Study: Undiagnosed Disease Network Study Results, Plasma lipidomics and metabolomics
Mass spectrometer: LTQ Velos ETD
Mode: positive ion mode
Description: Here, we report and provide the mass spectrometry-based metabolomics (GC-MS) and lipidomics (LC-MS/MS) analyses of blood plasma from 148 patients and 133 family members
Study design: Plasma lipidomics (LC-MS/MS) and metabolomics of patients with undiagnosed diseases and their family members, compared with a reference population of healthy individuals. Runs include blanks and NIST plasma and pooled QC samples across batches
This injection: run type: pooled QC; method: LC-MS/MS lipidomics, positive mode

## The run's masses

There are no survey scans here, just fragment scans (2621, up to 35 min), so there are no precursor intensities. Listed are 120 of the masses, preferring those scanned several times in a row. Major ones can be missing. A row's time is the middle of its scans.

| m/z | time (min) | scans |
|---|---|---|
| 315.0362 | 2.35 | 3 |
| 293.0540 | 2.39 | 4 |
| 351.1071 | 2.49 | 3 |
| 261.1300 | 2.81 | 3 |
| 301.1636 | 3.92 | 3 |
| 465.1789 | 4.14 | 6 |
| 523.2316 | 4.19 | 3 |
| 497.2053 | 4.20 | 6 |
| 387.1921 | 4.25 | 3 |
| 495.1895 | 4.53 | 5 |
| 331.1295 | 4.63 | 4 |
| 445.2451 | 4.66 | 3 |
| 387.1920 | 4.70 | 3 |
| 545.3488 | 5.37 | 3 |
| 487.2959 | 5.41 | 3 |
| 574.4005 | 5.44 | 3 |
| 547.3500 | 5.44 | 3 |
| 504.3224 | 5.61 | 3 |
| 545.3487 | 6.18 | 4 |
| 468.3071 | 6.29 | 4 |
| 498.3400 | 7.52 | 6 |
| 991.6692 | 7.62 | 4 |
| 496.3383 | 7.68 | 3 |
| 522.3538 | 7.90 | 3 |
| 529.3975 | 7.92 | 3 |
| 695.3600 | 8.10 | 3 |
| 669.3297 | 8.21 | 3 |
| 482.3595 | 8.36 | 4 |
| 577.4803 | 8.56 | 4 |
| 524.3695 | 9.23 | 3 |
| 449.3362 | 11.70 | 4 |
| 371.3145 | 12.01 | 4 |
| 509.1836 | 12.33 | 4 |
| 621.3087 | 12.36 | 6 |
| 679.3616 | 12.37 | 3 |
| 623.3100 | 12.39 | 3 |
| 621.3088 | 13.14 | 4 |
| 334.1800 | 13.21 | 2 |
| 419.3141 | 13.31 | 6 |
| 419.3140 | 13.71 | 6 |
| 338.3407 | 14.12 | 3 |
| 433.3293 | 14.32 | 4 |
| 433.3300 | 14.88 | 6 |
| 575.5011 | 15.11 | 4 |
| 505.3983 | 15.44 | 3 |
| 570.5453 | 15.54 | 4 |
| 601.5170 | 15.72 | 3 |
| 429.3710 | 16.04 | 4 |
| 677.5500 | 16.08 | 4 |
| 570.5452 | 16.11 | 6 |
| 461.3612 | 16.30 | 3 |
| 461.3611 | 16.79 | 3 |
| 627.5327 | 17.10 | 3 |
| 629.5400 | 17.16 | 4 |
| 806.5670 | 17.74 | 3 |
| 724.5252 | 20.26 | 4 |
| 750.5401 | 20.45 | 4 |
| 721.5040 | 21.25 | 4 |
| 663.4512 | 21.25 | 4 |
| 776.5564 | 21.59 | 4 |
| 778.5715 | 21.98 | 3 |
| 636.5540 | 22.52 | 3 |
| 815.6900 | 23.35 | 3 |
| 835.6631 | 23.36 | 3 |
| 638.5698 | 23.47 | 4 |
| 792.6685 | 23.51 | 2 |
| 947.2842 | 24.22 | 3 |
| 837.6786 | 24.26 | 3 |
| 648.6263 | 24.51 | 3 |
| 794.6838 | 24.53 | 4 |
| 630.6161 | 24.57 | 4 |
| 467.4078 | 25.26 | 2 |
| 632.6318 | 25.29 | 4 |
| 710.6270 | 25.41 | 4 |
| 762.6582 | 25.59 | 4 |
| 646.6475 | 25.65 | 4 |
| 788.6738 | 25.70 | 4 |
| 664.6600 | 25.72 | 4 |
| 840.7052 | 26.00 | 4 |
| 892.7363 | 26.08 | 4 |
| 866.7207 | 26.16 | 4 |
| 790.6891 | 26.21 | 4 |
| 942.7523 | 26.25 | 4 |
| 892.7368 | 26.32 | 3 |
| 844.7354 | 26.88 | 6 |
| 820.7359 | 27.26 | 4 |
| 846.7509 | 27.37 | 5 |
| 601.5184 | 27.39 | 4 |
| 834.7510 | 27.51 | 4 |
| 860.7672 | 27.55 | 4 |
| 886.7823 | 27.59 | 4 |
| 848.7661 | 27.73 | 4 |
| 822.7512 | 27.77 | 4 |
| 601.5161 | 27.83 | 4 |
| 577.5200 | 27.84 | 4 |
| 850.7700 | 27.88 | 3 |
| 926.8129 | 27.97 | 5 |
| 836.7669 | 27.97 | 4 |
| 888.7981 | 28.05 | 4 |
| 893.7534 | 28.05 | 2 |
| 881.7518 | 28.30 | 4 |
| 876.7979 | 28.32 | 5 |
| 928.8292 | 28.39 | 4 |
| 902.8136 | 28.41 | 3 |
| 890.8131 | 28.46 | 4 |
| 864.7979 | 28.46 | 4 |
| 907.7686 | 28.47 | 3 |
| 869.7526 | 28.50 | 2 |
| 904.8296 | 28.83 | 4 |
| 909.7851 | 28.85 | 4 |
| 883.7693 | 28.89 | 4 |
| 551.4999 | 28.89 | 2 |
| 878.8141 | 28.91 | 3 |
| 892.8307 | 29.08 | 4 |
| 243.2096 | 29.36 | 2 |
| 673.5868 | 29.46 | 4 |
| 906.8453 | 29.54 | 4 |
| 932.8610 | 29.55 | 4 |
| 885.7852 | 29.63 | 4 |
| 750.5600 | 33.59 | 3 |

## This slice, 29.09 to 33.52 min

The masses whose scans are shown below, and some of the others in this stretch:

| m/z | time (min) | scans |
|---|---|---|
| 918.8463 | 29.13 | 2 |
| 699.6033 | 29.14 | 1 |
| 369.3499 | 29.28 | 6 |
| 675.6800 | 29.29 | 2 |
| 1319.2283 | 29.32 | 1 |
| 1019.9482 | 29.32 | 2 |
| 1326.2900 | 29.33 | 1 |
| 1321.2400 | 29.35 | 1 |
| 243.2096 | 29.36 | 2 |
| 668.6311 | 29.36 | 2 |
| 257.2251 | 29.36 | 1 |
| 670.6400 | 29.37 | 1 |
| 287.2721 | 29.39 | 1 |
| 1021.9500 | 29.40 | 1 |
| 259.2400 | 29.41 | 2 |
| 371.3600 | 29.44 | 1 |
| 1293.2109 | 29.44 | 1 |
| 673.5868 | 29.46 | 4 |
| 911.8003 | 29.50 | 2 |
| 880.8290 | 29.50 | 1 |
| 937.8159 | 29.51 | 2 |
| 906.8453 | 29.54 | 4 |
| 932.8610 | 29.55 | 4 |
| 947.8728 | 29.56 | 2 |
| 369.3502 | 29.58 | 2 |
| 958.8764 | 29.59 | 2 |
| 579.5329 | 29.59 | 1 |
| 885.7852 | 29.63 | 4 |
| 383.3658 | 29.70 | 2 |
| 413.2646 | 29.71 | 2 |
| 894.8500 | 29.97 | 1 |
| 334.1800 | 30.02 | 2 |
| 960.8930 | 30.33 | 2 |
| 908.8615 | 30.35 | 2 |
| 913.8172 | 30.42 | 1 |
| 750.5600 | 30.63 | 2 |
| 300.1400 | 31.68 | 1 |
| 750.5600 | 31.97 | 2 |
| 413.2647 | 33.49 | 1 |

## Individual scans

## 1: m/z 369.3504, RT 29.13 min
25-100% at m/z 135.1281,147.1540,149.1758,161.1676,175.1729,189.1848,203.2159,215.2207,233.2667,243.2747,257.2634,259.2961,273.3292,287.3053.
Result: Best ion formula, uncertain: C27H45+. This scan alone may not settle the call. Much of the strong signal is not assigned to this ion.

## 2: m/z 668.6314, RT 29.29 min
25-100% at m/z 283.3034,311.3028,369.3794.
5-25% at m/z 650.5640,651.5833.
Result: Best ion formula, uncertain: C45H82NO2+. This scan alone may not settle the call. Much of the strong signal is not assigned to this ion.

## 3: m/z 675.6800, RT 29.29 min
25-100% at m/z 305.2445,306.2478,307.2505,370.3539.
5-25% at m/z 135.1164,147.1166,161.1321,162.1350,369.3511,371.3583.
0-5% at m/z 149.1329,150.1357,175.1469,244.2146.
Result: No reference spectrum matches. Formula: undetermined. Low-mass fragments fit 161.1321 C12H17+, 147.1166 C11H15+, 135.1164 C10H15+.

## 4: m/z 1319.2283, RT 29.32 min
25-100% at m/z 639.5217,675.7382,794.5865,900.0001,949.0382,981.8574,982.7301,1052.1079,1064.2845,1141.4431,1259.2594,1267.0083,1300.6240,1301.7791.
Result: Best ion formula, uncertain: C90H160NO4+. This ion alone may not settle the call.

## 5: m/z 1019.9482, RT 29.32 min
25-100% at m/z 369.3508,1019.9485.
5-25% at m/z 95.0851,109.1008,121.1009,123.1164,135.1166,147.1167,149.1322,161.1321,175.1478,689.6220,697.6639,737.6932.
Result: Ion C72H123O2+, likely [M+H]+ of C72H122O2; structure open. This scan alone may not settle the call. Estimated probability 0.71.
Structure candidates for C72H122O2 [M+H]+, most likely first: 25% CC(C)CCCC(C)C1CCC2C3CC=C4CC(CCCCCCCCC=CCCCCCCCC(=O)OC5CCC6(C)C(=CCC7C6CCC6(C)C(C(C)CCCC(C)C)CCC76)C5)CCC4(C)C3CCC12C | 75% something else

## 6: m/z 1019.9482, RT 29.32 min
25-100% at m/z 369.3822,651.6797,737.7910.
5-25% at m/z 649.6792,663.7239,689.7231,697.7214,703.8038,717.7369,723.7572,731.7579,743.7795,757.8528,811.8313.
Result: Best ion formula, uncertain: C72H123O2+. This scan alone may not settle the call.

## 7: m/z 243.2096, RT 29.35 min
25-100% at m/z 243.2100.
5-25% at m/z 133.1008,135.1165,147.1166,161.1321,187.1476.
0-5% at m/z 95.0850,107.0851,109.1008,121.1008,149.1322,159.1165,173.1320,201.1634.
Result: Ion formula C18H27+; adduct and structure open. Estimated probability 1.00.

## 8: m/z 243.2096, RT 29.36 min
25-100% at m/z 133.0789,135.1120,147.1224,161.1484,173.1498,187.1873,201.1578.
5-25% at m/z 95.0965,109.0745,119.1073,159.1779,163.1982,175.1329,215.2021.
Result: Ion formula C18H27+; adduct and structure open. This scan alone may not settle the call. Much of the strong signal is not assigned to this ion.

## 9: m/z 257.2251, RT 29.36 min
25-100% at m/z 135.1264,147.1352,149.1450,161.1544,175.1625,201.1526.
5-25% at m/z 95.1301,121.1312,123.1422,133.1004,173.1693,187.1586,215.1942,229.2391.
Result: Ion formula C19H29+; adduct and structure open. This scan alone may not settle the call. Much of the strong signal is not assigned to this ion.

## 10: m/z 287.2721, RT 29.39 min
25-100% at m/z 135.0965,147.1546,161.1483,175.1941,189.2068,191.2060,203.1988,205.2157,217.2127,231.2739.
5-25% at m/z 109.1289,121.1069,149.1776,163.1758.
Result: Ion formula C21H35+; adduct and structure open. This scan alone may not settle the call. Much of the strong signal is not assigned to this ion.

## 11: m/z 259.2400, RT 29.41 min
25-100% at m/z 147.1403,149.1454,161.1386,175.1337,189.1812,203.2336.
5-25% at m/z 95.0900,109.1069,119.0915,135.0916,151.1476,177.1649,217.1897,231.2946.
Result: Ion formula C19H31+; adduct and structure open. This scan alone may not settle the call. Much of the strong signal is not assigned to this ion.

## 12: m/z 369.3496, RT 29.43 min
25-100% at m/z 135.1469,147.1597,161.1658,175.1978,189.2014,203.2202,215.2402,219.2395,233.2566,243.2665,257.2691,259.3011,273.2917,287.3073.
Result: Best ion formula, uncertain: C27H45+. This scan alone may not settle the call. Much of the strong signal is not assigned to this ion.

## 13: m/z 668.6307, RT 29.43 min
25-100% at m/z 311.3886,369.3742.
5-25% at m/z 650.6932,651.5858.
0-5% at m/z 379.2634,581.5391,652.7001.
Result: Best ion formula, uncertain: C45H82NO2+. This scan alone may not settle the call.

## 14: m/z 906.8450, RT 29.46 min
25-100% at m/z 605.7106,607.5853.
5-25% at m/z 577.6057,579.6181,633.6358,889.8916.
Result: Best ion formula, uncertain: C57H112NO6+. This scan alone may not settle the call. Much of the strong signal is not assigned to this ion.

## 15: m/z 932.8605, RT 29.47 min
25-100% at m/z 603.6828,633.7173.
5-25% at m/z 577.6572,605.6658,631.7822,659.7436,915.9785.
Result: Ion formula C59H114NO6+; adduct and structure open. This scan alone may not settle the call.

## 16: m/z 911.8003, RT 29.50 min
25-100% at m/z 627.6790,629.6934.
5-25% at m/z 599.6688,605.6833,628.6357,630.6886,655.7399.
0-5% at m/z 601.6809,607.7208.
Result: Ion C57H108NaO6+, likely [M+Na]+ of C57H108O6; structure open. Estimated probability 0.81. Likely class: Glycerolipids. This scan alone may not settle the call.

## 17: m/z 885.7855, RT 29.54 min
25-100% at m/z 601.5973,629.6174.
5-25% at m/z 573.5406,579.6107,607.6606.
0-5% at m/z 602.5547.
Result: Ion formula C55H106NaO6+; adduct and structure open. This scan alone may not settle the call.

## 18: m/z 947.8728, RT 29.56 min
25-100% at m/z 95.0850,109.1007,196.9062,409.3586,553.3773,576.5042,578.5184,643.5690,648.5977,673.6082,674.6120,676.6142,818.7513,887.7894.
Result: Best ion formula, uncertain: C59H115N2O6+. This scan alone may not settle the call.

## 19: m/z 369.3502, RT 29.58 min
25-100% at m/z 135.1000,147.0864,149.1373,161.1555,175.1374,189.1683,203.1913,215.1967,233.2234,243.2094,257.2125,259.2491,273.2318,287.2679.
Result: Best ion formula, uncertain: C27H45+. Much of the strong signal is not assigned to this ion.

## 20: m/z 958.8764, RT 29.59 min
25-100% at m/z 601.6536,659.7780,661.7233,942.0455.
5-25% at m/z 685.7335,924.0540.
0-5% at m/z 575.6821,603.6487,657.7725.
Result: Best ion formula, uncertain: C61H116NO6+.

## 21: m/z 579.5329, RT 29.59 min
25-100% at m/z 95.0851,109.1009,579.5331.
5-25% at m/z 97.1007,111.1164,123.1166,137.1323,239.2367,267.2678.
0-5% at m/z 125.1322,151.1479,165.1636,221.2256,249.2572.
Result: Fragment formulas: 239.2367 C16H31O+, 123.1166 C9H15+, 111.1164 C8H15+, 109.1009 C8H13+, 97.1007 C7H13+, 95.0851 C7H11+. Ion formula C37H71O4+; adduct and structure open. Estimated probability 1.00.

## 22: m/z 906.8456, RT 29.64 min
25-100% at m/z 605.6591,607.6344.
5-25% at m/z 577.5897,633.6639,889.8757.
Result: Elutes with scan 16, and the two masses fit one molecule, C57H108O6, as [M+Na]+ there and [M+NH4]+ here. So this ion is probably C57H112NO6+.

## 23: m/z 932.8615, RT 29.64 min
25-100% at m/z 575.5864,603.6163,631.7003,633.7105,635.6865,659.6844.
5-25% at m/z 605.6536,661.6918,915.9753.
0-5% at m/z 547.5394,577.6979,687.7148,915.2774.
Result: Best ion formula, uncertain: C59H114NO6+.

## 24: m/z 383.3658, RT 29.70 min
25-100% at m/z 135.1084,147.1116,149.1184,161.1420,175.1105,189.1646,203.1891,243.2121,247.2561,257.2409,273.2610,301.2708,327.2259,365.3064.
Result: Ion formula C28H47+; adduct and structure open. This scan alone may not settle the call. Much of the strong signal is not assigned to this ion.

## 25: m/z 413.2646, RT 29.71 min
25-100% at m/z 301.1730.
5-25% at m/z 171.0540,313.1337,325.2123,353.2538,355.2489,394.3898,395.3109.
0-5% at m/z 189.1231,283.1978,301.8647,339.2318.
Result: Best ion formula, uncertain: C24H38NaO4+. This scan alone may not settle the call.

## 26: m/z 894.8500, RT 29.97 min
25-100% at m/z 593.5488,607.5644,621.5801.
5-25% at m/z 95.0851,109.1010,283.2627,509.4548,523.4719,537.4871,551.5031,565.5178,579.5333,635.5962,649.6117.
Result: Assigned ions: 649.6117 C42H81O4+, 621.5801 C40H77O4+, 607.5644 C39H75O4+, 593.5488 C38H73O4+. [M+NH4]+ of TG 53:0, C56H108O6 (rule-based lipid annotation).

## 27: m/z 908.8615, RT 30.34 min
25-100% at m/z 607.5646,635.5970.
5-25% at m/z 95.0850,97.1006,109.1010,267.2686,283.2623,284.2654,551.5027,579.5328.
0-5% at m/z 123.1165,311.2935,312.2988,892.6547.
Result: Assigned ions: 635.5970 C41H79O4+, 607.5646 C39H75O4+. [M+NH4]+ of TG 54:0, C57H110O6 (rule-based lipid annotation). Only the total of carbons and double bonds is known.

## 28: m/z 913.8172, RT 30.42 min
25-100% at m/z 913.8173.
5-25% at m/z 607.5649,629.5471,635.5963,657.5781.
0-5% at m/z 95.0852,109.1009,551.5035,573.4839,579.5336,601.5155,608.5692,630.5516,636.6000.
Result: Appears at about the same time as scan 27, and the two masses fit one molecule, C57H110O6, as [M+NH4]+ there and [M+Na]+ here. That would make the ion C57H110NaO6+.

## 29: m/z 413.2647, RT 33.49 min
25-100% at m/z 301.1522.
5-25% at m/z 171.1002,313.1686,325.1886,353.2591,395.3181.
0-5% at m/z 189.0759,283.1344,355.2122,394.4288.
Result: Best ion formula, uncertain: C24H38NaO4+. This ion alone may not settle the call.

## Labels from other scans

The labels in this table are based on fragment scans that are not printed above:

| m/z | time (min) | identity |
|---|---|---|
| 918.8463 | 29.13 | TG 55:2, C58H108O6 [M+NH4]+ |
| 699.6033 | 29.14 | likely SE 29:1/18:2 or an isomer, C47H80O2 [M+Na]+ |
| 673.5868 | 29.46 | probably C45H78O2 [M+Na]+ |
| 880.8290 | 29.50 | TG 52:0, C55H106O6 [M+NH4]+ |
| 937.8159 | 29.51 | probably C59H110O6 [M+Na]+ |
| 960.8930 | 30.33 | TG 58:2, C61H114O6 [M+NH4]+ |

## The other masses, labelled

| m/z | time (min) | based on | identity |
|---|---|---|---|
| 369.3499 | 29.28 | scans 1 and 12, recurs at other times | tentatively C27H45+ (the spectrum may be mixed) (perhaps background, or a peak's tail) |
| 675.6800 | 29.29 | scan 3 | no label |
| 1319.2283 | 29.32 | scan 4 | tentatively C90H160NO4+ |
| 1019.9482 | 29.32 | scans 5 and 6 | probably C72H122O2 [M+H]+ |
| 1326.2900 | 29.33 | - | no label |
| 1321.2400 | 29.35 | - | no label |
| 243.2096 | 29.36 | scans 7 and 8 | C18H27+ |
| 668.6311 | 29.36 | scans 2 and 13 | tentatively C45H82NO2+ (the spectrum may be mixed) |
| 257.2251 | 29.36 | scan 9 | probably C19H29+ (the spectrum may be mixed) |
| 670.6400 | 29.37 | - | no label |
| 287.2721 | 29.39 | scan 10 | probably C21H35+ (the spectrum may be mixed) |
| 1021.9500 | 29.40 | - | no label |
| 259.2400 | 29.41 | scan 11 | probably C19H31+ (the spectrum may be mixed) |
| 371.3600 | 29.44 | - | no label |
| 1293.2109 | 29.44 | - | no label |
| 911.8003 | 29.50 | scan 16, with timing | probably [M+Na]+ of the molecule that gives 906.8453 (C57H108O6) |
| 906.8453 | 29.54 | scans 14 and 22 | probably C57H108O6 [M+NH4]+ |
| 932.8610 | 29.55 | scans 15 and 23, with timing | probably [M+NH4]+ of the molecule that gives 937.8159 (C59H110O6) |
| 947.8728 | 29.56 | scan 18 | tentatively C59H115N2O6+ |
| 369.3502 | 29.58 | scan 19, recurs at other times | tentatively C27H45+ (the spectrum may be mixed) (perhaps background, or a peak's tail) |
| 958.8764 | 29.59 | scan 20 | tentatively C61H116NO6+ |
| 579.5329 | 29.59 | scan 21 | C37H71O4+ |
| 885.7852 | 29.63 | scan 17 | probably C55H106NaO6+ |
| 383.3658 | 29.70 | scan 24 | probably C28H47+ (the spectrum may be mixed) |
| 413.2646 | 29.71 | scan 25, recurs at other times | tentatively C24H38NaO4+ (perhaps background, or a peak's tail) |
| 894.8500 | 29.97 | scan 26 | TG 53:0, C56H108O6 [M+NH4]+ |
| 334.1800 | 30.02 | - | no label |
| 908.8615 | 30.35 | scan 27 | TG 54:0, C57H110O6 [M+NH4]+ |
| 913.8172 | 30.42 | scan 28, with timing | probably [M+Na]+ of the molecule that gives 908.8615 (TG 54:0) |
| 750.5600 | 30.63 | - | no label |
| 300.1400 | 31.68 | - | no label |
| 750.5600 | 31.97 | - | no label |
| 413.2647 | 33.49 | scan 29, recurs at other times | tentatively C24H38NaO4+ (perhaps background, or a peak's tail) |

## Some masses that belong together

- At 29.51 min, 2 masses probably come from one molecule, C59H110O6: 937.8159 [M+Na]+ and 932.8610 [M+NH4]+.
- At 29.54 min, 2 masses probably come from one molecule, C57H108O6: 906.8453 [M+NH4]+ and 911.8003 [M+Na]+.
- At 30.35 min, 2 masses probably come from one molecule, TG 54:0 (C57H110O6): 908.8615 [M+NH4]+ and 913.8172 [M+Na]+.